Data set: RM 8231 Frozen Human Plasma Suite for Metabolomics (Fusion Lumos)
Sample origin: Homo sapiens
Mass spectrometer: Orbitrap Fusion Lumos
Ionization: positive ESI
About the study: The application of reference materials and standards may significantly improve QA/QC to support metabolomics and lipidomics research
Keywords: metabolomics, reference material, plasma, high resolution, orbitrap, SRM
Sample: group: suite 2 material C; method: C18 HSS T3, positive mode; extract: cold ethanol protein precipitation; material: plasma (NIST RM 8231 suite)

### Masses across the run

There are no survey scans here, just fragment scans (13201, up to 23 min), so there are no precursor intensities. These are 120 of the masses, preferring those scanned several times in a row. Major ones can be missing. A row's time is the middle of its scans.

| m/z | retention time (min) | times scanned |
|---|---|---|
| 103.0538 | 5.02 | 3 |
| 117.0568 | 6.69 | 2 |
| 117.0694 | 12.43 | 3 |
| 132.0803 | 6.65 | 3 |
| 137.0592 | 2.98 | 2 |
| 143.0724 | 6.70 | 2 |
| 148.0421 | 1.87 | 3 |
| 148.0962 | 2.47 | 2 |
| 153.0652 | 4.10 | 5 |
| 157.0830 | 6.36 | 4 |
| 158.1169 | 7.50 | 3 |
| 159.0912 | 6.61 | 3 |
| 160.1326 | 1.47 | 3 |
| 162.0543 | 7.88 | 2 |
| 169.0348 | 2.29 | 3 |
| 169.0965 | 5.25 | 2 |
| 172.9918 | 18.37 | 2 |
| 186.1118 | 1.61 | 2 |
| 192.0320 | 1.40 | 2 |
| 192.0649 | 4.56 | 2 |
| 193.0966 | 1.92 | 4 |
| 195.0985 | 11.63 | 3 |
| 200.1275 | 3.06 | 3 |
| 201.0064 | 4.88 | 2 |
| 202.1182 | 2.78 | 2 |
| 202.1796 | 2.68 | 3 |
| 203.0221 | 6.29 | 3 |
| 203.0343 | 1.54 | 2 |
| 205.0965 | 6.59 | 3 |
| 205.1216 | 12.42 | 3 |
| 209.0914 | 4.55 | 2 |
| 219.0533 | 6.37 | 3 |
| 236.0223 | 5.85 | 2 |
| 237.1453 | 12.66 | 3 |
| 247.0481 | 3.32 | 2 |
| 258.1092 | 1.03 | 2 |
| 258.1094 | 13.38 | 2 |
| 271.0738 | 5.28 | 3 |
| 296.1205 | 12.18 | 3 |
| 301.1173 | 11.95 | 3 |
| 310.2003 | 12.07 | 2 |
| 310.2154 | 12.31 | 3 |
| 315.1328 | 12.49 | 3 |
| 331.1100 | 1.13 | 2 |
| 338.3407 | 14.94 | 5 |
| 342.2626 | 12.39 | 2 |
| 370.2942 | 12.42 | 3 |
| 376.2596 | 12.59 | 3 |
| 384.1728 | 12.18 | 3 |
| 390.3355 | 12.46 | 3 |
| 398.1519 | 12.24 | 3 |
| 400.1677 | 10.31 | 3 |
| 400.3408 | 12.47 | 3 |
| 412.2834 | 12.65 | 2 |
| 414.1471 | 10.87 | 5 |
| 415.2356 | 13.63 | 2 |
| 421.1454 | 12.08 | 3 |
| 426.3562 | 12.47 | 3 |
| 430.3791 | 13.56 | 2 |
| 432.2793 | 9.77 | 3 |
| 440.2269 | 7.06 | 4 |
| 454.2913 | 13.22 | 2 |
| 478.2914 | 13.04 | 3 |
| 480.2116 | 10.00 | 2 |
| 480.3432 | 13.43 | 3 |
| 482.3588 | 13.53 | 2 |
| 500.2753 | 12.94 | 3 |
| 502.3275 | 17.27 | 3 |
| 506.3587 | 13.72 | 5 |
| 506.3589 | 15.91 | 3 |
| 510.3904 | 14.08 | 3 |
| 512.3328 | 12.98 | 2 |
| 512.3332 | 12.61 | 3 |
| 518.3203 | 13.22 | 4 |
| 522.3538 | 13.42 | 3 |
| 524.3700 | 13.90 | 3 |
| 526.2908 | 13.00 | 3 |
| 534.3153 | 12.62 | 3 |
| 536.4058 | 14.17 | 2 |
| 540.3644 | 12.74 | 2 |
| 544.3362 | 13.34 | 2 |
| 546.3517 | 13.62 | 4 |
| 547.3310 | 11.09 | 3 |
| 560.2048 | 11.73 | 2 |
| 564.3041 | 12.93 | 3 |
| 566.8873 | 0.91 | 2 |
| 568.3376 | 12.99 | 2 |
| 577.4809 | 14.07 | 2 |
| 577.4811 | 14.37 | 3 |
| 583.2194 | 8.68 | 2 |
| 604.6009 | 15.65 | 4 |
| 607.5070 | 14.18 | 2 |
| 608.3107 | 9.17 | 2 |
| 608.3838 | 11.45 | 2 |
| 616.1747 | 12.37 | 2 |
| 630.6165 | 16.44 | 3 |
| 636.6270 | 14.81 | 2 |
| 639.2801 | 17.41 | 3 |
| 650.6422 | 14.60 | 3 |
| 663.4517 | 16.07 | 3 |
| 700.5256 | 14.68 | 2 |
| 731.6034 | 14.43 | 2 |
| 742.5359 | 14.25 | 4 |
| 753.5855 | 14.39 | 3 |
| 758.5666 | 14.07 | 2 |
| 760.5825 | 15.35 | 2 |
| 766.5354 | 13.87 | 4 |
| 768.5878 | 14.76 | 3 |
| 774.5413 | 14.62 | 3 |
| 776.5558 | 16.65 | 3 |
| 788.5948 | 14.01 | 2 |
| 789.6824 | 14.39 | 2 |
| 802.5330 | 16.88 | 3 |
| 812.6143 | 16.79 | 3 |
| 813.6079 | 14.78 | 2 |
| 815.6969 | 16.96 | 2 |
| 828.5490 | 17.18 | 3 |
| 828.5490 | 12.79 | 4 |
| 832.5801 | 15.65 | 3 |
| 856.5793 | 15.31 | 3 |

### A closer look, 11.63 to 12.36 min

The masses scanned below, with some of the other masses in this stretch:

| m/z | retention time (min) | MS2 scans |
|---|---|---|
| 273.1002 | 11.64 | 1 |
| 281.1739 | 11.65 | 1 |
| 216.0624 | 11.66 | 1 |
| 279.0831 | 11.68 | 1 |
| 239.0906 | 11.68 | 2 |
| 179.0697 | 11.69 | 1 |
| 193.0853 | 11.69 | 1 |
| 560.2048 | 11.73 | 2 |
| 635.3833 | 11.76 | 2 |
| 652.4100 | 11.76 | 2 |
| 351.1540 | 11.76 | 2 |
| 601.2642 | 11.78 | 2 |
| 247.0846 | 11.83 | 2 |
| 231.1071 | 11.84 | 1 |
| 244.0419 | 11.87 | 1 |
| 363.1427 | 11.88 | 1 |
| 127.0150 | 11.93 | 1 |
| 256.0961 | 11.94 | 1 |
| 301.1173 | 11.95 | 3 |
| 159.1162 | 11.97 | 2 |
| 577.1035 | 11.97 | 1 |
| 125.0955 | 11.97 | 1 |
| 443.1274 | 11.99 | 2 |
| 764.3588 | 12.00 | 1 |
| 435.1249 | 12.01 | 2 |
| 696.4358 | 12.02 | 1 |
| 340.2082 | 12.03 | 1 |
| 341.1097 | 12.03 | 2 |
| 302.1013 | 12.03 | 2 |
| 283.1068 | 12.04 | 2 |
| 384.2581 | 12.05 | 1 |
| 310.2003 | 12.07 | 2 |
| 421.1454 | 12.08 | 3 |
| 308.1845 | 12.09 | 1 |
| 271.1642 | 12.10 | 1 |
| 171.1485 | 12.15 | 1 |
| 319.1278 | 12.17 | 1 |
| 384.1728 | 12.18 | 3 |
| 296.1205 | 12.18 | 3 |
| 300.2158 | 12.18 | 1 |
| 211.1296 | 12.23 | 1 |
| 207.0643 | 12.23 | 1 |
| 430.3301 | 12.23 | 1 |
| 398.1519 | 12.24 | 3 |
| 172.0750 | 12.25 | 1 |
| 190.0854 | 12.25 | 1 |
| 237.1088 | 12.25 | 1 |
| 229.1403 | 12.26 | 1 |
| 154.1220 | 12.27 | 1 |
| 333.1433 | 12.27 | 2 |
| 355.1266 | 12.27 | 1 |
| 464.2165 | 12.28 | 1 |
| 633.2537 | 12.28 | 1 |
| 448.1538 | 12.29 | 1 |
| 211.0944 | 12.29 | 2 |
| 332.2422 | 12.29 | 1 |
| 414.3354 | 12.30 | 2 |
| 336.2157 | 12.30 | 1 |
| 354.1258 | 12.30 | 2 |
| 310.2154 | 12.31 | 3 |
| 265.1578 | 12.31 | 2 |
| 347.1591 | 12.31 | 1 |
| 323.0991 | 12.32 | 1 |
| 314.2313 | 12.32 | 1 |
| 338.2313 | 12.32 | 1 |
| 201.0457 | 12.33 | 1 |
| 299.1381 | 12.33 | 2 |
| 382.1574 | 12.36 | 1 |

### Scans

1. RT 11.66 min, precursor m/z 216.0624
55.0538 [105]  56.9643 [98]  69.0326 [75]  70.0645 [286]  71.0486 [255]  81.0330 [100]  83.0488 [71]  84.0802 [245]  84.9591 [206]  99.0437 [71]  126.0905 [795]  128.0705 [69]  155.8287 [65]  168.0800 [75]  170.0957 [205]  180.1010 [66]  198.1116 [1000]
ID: Ion formula probably C10H11NNaO3+. This ion alone may not settle the call. Much of the strong signal is not assigned to this ion.

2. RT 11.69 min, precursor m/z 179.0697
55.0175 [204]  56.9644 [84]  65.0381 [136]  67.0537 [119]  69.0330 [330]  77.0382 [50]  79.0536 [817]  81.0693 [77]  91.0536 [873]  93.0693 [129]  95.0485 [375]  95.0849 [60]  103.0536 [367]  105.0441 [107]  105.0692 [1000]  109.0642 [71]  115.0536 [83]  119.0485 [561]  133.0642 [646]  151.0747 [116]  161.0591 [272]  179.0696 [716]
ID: Composition C10H11O3+; not identified further. May be an in-source fragment. Estimated probability 1.00.
Assigned peaks:
55.0175 C3H3O+
65.0381 C5H5+
67.0537 C5H7+
69.0330 C4H5O+
77.0382 C6H5+
79.0536 C6H7+
81.0693 C6H9+ loss of C4H2O3
91.0536 C7H7+ loss of C3H4O3
93.0693 C7H9+ loss of C3H2O3
95.0485 C6H7O+ loss of C4H4O2
95.0849 C7H11+ loss of C3O3
103.0536 C8H7+ loss of C2H4O3
105.0692 C8H9+ loss of C2H2O3
109.0642 C7H9O+ loss of C3H2O2
115.0536 C9H7+ loss of CH2O2 + H2O
119.0485 C8H7O+ loss of C2H4O2
133.0642 C9H9O+ loss of CH2O2
151.0747 C9H11O2+ loss of CO
161.0591 C10H9O2+ loss of H2O
179.0696 C10H11O3+ (precursor)

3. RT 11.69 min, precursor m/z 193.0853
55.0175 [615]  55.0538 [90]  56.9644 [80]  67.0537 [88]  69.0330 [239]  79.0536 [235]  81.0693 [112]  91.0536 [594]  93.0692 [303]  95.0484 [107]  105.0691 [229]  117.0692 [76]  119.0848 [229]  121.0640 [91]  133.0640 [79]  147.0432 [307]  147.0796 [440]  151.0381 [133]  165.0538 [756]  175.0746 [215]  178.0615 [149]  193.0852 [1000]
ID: Composition C11H13O3+; not identified further. May be an in-source fragment. Estimated probability 0.99.
Assigned peaks:
55.0175 C3H3O+
55.0538 C4H7+
67.0537 C5H7+
69.0330 C4H5O+
79.0536 C6H7+
81.0693 C6H9+
91.0536 C7H7+
93.0692 C7H9+
95.0484 C6H7O+ loss of C5H6O2
105.0691 C8H9+ loss of C3H4O3
117.0692 C9H9+ loss of C2H4O3
119.0848 C9H11+ loss of C2H2O3
121.0640 C8H9O+ loss of C3H4O2
133.0640 C9H9O+ loss of C2H4O2
147.0432 C9H7O2+ loss of C2H6O
147.0796 C10H11O+ loss of CH2O2
151.0381 C8H7O3+ loss of C3H6
165.0538 C9H9O3+ loss of C2H4
175.0746 C11H11O2+ loss of H2O
178.0615 C10H10O3+•
193.0852 C11H13O3+ (precursor)

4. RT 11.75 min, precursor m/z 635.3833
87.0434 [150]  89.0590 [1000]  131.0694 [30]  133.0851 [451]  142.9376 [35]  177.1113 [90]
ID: [M+H]+ of C28H58O15, probably HO-PEG14-OH, OCCOCCOCCOCCOCCOCCOCCOCCOCCOCCOCCOCCOCCOCCO. Estimated probability 0.83. Class: Organooxygen compounds.
Candidates for C28H58O15 [M+H]+, with the chance of each:
HO-PEG14-OH, OCCOCCOCCOCCOCCOCCOCCOCCOCCOCCOCCOCCOCCOCCO: 83%
something else: 17%
Assigned peaks:
87.0434 C4H7O2+
89.0590 C4H9O2+ from *CCOCCO
133.0851 C6H13O3+ from *CCOCCOCCO
177.1113 C8H17O4+ from *CCOCCOCCOCCO

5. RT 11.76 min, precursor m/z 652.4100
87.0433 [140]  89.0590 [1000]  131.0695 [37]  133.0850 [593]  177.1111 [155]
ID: Elutes with scan 4, and together they fit one molecule, C28H58O15, as [M+H]+ there and [M+NH4]+ here. Formula C28H58O15, ion [M+NH4]+. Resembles HO-PEG14-OH (OCCOCCOCCOCCOCCOCCOCCOCCOCCOCCOCCOCCOCCOCCO) but not peak for peak; possibly an isomer.
Assigned peaks:
87.0433 C4H7O2+
89.0590 C4H9O2+
131.0695 C6H11O3+
133.0850 C6H13O3+
177.1111 C8H17O4+

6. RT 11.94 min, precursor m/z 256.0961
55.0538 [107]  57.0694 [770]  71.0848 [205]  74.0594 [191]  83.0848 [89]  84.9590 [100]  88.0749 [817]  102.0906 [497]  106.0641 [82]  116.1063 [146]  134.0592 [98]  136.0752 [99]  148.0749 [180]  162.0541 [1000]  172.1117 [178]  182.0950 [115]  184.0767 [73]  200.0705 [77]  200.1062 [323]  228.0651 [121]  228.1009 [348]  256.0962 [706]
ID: Composition C15H14NO3+; not identified further.

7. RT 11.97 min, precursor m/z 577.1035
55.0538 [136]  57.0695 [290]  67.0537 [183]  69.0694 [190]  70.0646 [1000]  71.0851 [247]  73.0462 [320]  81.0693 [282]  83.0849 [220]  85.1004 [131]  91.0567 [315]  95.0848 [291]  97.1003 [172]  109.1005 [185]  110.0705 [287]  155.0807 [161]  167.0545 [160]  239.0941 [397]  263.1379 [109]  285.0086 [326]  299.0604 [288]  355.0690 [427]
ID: Likely siloxane background ion. Estimated probability 0.76.

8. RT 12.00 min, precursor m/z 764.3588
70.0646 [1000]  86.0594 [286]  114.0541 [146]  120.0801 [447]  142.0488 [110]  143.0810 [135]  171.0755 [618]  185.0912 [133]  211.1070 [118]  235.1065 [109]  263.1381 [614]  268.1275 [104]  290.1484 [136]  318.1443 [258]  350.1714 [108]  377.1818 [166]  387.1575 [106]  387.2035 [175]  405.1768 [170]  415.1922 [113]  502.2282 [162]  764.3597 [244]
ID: Small ions: 171.0755 C7H11N2O3+, 143.0810 C6H11N2O2+, 142.0488 C6H8NO3+, 120.0801 C8H10N+, 114.0541 C5H8NO2+, 86.0594 C4H8NO+, 70.0646 C4H8N+. Commonly read as 120.0801 (phenylalanine immonium), 70.0646 (proline immonium), though other structures fit.

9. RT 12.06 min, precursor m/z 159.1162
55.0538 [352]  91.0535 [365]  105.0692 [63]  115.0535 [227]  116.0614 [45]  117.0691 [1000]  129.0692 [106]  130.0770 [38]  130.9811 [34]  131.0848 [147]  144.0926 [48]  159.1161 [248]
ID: Composition C12H15+; not identified further. Estimated probability 0.99.
Assigned peaks:
55.0538 C4H7+
91.0535 C7H7+ loss of C5H8
105.0692 C8H9+ loss of C4H6
115.0535 C9H7+ loss of C3H8
117.0691 C9H9+ loss of C3H6
129.0692 C10H9+ loss of C2H6
131.0848 C10H11+ loss of C2H4
159.1161 C12H15+ (precursor)

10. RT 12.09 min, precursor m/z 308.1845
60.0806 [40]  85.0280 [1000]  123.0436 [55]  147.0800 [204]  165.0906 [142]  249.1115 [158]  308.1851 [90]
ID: Composition C17H26NO4+; not identified further. Estimated probability 1.00.
Assigned peaks:
60.0806 C3H10N+
85.0280 C4H5O2+
123.0436 C7H7O2+
147.0800 C10H11O+
165.0906 C10H13O2+
308.1851 C17H26NO4+ (precursor)

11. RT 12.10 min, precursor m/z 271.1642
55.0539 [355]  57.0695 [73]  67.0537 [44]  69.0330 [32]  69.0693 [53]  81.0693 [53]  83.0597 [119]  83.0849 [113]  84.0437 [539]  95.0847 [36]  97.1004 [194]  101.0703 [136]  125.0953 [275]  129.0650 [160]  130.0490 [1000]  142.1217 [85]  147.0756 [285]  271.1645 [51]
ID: [M+H]+ of FA 8:1 amide of glutamine, C13H22N2O4; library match, given at the level the spectrum supports. Double-bond position and branching are not determined. (N-acyl amide).
Assigned peaks:
55.0539 C4H7+
67.0537 C5H7+
69.0330 C4H5O+
69.0693 C5H9+
81.0693 C6H9+
83.0597 C4H7N2+
83.0849 C6H11+
84.0437 C4H6NO+
97.1004 C7H13+
101.0703 C4H9N2O+
125.0953 C8H13O+
129.0650 C5H9N2O2+
130.0490 C5H8NO3+
142.1217 C8H16NO+
147.0756 C5H11N2O3+
271.1645 C13H23N2O4+ (precursor)

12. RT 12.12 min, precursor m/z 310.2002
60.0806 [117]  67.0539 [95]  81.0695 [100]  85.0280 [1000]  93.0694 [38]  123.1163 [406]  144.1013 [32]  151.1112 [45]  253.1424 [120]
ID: Composition C17H28NO4+; not identified further. Estimated probability 0.97. Class: Fatty Acyls.
Assigned peaks:
60.0806 C3H10N+
67.0539 C5H7+
81.0695 C6H9+
85.0280 C4H5O2+
123.1163 C9H15+
151.1112 C10H15O+
253.1424 C14H21O4+ loss of C3H7N

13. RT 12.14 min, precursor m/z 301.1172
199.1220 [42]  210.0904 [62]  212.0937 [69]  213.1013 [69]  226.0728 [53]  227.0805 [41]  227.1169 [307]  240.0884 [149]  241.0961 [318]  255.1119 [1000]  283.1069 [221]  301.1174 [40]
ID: Likely formula C16H16N2O4 ([M+H]+, ion C16H17N2O4+). Estimated probability 0.84.
Assigned peaks:
199.1220 C13H15N2+
210.0904 C14H12NO+ loss of C2H5NO3
213.1013 C13H13N2O+ loss of C3H4O3
227.0805 C13H11N2O2+ loss of C3H6O2
227.1169 C14H15N2O+ loss of C2H2O3
240.0884 C14H12N2O2+•
241.0961 C14H13N2O2+ loss of C2H4O2
255.1119 C15H15N2O2+ loss of CH2O2
301.1174 C16H17N2O4+ (precursor)

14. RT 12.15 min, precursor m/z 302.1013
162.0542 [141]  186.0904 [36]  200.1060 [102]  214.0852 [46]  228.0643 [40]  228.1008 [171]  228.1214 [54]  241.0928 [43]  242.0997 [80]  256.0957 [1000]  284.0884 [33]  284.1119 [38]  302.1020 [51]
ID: Likely formula C16H15NO5 ([M+H]+, ion C16H16NO5+). Estimated probability 0.83.
Assigned peaks:
162.0542 C9H8NO2+
200.1060 C13H14NO+
214.0852 C13H12NO2+ loss of C3H4O3
228.1008 C14H14NO2+ loss of C2H2O3
256.0957 C15H14NO3+ loss of CH2O2
302.1020 C16H16NO5+ (precursor)

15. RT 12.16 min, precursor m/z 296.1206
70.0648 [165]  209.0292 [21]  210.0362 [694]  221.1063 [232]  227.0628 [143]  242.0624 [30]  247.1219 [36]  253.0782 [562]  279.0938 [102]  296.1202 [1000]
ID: C17H17N3S, [M+H]+, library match (level 2). SMILES c1ccc2c(c1)N=C(N1CCNCC1)c1ccccc1S2. Belongs to Organoheterocyclic compounds > Benzothiazepines.
Assigned peaks:
70.0648 C4H8N+
210.0362 C13H8NS+ from *C1=Nc2ccccc2Sc2ccccc21
221.1063 C15H13N2+ loss of C2H5NS
227.0628 C13H11N2S+ loss of C4H7N
247.1219 C17H15N2+ loss of H3NS
253.0782 C15H13N2S+ loss of C2H5N
279.0938 C17H15N2S+ loss of NH3
296.1202 C17H18N3S+ (precursor)

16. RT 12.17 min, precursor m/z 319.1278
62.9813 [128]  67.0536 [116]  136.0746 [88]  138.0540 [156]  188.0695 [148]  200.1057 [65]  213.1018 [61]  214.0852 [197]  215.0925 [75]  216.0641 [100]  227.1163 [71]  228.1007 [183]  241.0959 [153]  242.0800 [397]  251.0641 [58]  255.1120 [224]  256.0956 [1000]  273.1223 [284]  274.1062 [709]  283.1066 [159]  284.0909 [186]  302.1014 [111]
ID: Composition C16H19N2O5+; not identified further. Estimated probability 0.99.
Assigned peaks:
67.0536 C5H7+
136.0746 C8H10NO+
138.0540 C7H8NO2+
188.0695 C11H10NO2+
200.1057 C13H14NO+
214.0852 C13H12NO2+
216.0641 C12H10NO3+
227.1163 C14H15N2O+ loss of C2H4O4
228.1007 C14H14NO2+ loss of C2H5NO3
241.0959 C14H13N2O2+ loss of C2H6O3
242.0800 C14H12NO3+ loss of C2H7NO2
251.0641 C11H11N2O5+ loss of C5H8
255.1120 C15H15N2O2+ loss of CH2O2 + H2O
256.0956 C15H14NO3+ loss of CH5NO2
273.1223 C15H17N2O3+ loss of CH2O2
274.1062 C15H16NO4+ loss of CH3NO
283.1066 C16H15N2O3+ loss of 2 H2O

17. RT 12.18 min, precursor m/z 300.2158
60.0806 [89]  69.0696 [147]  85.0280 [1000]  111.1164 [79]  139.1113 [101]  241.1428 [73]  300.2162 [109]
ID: acylcarnitine; CAR 9:1; C16H29NO4; [M+H]+.
Assigned peaks:
60.0806 C3H10N+
69.0696 C5H9+
85.0280 C4H5O2+
111.1164 C8H15+
139.1113 C9H15O+
300.2162 C16H30NO4+ (precursor)

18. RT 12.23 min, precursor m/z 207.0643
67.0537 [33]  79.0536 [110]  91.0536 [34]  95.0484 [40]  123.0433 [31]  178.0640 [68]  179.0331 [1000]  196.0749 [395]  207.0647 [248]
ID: Composition C11H11O4+; not identified further. Estimated probability 0.99.
Assigned peaks:
79.0536 C6H7+
95.0484 C6H7O+
179.0331 C9H7O4+ loss of C2H4
207.0647 C11H11O4+ (precursor)

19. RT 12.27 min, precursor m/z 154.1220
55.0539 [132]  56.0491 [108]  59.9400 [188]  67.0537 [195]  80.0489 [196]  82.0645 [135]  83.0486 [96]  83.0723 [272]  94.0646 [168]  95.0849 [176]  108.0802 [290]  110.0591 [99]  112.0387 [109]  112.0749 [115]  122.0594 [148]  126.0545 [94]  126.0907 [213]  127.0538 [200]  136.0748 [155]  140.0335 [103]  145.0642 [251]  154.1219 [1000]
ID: Composition C9H16NO+; not identified further. Estimated probability 0.97.
Assigned peaks:
55.0539 C4H7+ loss of C5H9NO
56.0491 C3H6N+ loss of C6H10O
67.0537 C5H7+ loss of C4H9NO
80.0489 C5H6N+ loss of C4H10O
82.0645 C5H8N+ loss of C4H8O
83.0486 C5H7O+ loss of C4H9N
94.0646 C6H8N+ loss of C3H8O
95.0849 C7H11+ loss of C2H5NO
108.0802 C7H10N+ loss of C2H6O
110.0591 C6H8NO+ loss of C3H8
112.0749 C6H10NO+ loss of C3H6
126.0907 C7H12NO+ loss of C2H4
154.1219 C9H16NO+ (precursor)

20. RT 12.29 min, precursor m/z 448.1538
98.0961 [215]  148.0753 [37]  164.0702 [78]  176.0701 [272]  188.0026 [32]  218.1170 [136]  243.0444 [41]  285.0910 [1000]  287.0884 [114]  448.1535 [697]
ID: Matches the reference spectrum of Aripiprazole. Formula C23H27Cl2N3O2, ion [M+H]+, structure OC1=Nc2cc(OCCCCN3CCN(c4cccc(Cl)c4Cl)CC3)ccc2CC1. (Organoheterocyclic compounds / Diazinanes).
Assigned peaks:
98.0961 C6H12N+
148.0753 C9H10NO+ from *c1ccc2c(c1)N=C(O)CC2
164.0702 C9H10NO2+ from *Oc1ccc2c(c1)N=C(O)CC2
176.0701 C10H10NO2+ from *COc1ccc2c(c1)N=C(O)CC2
218.1170 C13H16NO2+ from *CCCCOc1ccc2c(c1)N=C(O)CC2
285.0910 C14H19Cl2N2+ from *CCCCN1CCN(c2cccc(Cl)c2Cl)CC1
448.1535 C23H28Cl2N3O2+ (precursor)

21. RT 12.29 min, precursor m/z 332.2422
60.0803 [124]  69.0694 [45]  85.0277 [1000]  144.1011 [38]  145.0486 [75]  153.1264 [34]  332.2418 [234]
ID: [M+H]+ of CAR 10:0;O, C17H33NO5 (rule-based lipid annotation).
Assigned peaks:
60.0803 C3H10N+
69.0694 C5H9+
85.0277 C4H5O2+
145.0486 C6H9O4+
332.2418 C17H34NO5+ (precursor)

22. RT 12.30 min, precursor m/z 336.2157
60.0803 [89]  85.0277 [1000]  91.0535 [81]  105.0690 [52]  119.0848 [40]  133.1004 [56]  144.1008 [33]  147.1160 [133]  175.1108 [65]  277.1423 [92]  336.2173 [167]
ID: Composition C19H30NO4+; not identified further. Estimated probability 1.00. Class: Fatty Acyls.
Assigned peaks:
60.0803 C3H10N+
85.0277 C4H5O2+
91.0535 C7H7+
105.0690 C8H9+
133.1004 C10H13+
147.1160 C11H15+
175.1108 C12H15O+
277.1423 C16H21O4+ loss of C3H9N
336.2173 C19H30NO4+ (precursor)

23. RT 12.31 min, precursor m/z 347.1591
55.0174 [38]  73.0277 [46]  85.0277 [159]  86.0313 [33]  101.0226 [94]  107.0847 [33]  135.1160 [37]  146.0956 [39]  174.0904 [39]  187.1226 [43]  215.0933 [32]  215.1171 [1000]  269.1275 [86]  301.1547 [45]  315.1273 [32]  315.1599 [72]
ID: Ion formula probably C18H23N2O5+. Estimated probability 0.60.
Assigned peaks:
73.0277 C3H5O2+
85.0277 C4H5O2+
101.0226 C4H5O3+
187.1226 C12H15N2+
215.1171 C13H15N2O+
269.1275 C16H17N2O2+ loss of C2H6O3

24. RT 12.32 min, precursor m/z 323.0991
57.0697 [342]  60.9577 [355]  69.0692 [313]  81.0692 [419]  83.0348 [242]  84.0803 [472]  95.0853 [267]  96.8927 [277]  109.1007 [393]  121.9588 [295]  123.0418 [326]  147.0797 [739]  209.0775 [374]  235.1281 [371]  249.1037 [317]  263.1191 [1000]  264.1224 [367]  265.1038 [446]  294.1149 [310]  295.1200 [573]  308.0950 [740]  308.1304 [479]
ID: Composition C16H16N2NaO4+; not identified further. This ion alone may not settle the call.

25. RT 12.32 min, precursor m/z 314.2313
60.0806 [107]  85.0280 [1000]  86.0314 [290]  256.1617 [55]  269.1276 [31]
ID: Lipid: CAR 10:1 (C17H31NO4, [M+H]+).
Assigned peaks:
60.0806 C3H10N+
85.0280 C4H5O2+

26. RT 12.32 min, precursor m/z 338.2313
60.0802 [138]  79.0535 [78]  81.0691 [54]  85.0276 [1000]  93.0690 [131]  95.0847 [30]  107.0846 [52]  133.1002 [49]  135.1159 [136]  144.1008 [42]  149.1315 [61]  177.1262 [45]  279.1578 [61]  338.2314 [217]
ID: [M+H]+ of CAR 12:3, C19H31NO4 (rule-based lipid annotation).
Assigned peaks:
60.0802 C3H10N+
79.0535 C6H7+
81.0691 C6H9+
85.0276 C4H5O2+
93.0690 C7H9+
107.0846 C8H11+
133.1002 C10H13+
135.1159 C10H15+
144.1008 C7H14NO2+
149.1315 C11H17+
177.1262 C12H17O+
279.1578 C16H23O4+ loss of C3H9N
338.2314 C19H32NO4+ (precursor)

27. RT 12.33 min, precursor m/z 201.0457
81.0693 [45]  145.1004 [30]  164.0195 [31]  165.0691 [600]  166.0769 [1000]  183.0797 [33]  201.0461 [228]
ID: Composition C13H10Cl+; not identified further. Estimated probability 0.97. Class: Benzene and substituted derivatives.
Assigned peaks:
165.0691 C13H9+ loss of HCl
166.0769 C13H10+•
201.0461 C13H10Cl+ (precursor)

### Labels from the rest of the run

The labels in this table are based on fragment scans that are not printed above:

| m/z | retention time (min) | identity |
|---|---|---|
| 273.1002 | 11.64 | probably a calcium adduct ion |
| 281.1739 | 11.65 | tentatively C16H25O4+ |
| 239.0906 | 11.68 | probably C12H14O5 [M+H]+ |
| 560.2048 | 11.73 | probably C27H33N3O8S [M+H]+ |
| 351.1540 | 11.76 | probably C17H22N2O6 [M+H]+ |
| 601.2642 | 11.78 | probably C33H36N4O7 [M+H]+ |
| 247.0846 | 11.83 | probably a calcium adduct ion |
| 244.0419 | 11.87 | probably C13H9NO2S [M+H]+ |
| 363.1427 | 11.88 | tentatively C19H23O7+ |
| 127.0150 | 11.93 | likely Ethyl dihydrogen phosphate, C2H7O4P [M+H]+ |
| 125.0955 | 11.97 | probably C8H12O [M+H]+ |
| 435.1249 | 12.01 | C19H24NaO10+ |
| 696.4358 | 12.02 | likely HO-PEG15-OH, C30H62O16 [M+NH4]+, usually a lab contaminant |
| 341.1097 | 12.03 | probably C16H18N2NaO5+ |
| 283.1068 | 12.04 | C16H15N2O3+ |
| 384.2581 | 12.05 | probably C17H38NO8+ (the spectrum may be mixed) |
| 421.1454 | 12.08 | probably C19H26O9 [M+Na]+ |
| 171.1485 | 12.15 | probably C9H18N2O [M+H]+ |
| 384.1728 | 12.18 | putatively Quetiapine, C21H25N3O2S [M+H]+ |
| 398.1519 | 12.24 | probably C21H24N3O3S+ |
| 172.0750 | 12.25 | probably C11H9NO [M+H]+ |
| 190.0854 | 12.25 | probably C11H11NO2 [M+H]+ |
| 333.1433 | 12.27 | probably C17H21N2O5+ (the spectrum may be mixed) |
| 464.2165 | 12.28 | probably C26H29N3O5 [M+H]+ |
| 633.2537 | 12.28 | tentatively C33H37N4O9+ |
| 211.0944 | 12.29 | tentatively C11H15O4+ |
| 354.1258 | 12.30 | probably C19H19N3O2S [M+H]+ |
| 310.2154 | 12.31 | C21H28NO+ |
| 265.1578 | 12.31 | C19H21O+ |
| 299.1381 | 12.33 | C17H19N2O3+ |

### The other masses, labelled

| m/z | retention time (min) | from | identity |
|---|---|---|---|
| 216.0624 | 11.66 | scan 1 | tentatively C10H11NNaO3+ (the spectrum may be mixed) |
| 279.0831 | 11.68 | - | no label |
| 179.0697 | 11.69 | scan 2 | C10H11O3+ |
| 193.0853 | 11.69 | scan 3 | C11H13O3+ |
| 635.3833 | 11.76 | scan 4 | likely HO-PEG14-OH, C28H58O15 [M+H]+, usually a lab contaminant |
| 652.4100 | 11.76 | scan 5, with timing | probably [M+NH4]+ of the molecule that gives 635.3833 (likely HO-PEG14-OH), usually a lab contaminant |
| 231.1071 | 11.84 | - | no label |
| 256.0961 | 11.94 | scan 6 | probably C15H14NO3+ |
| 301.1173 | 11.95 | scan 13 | probably C16H16N2O4 [M+H]+ |
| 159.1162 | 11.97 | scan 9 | C12H15+ |
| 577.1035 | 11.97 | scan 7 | probably a siloxane background ion |
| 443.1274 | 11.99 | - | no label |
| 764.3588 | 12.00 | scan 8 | no label |
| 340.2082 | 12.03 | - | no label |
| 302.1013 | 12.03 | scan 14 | probably C16H15NO5 [M+H]+ |
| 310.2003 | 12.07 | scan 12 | C17H28NO4+ |
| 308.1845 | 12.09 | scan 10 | C17H26NO4+ |
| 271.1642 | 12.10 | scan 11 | putatively FA 8:1 amide of glutamine, C13H22N2O4 [M+H]+ |
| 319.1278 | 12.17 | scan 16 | C16H19N2O5+ |
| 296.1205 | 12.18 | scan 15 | putatively c1ccc2c(c1)N=C(N1CCNCC1)c1ccccc1S2, C17H17N3S [M+H]+ |
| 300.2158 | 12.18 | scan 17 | CAR 9:1, C16H29NO4 [M+H]+ |
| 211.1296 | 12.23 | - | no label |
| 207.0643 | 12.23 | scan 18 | C11H11O4+ |
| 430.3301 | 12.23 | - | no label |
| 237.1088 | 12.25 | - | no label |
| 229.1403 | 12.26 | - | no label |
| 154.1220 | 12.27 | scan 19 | C9H16NO+ |
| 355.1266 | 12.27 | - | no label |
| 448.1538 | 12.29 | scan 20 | putatively Aripiprazole, C23H27Cl2N3O2 [M+H]+ |
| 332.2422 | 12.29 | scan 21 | CAR 10:0;O, C17H33NO5 [M+H]+ |
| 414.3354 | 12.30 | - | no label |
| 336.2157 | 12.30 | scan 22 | C19H30NO4+ |
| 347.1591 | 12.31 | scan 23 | tentatively C18H23N2O5+ |
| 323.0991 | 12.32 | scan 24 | probably C16H16N2NaO4+ |
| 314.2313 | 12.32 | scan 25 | CAR 10:1, C17H31NO4 [M+H]+ |
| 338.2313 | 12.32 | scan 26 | CAR 12:3, C19H31NO4 [M+H]+ |
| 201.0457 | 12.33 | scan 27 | C13H10Cl+ |
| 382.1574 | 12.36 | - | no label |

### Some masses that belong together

- At 11.76 min, 2 masses probably come from one molecule, likely HO-PEG14-OH (C28H58O15), usually a lab contaminant: 635.3833 [M+H]+ and 652.4100 [M+NH4]+.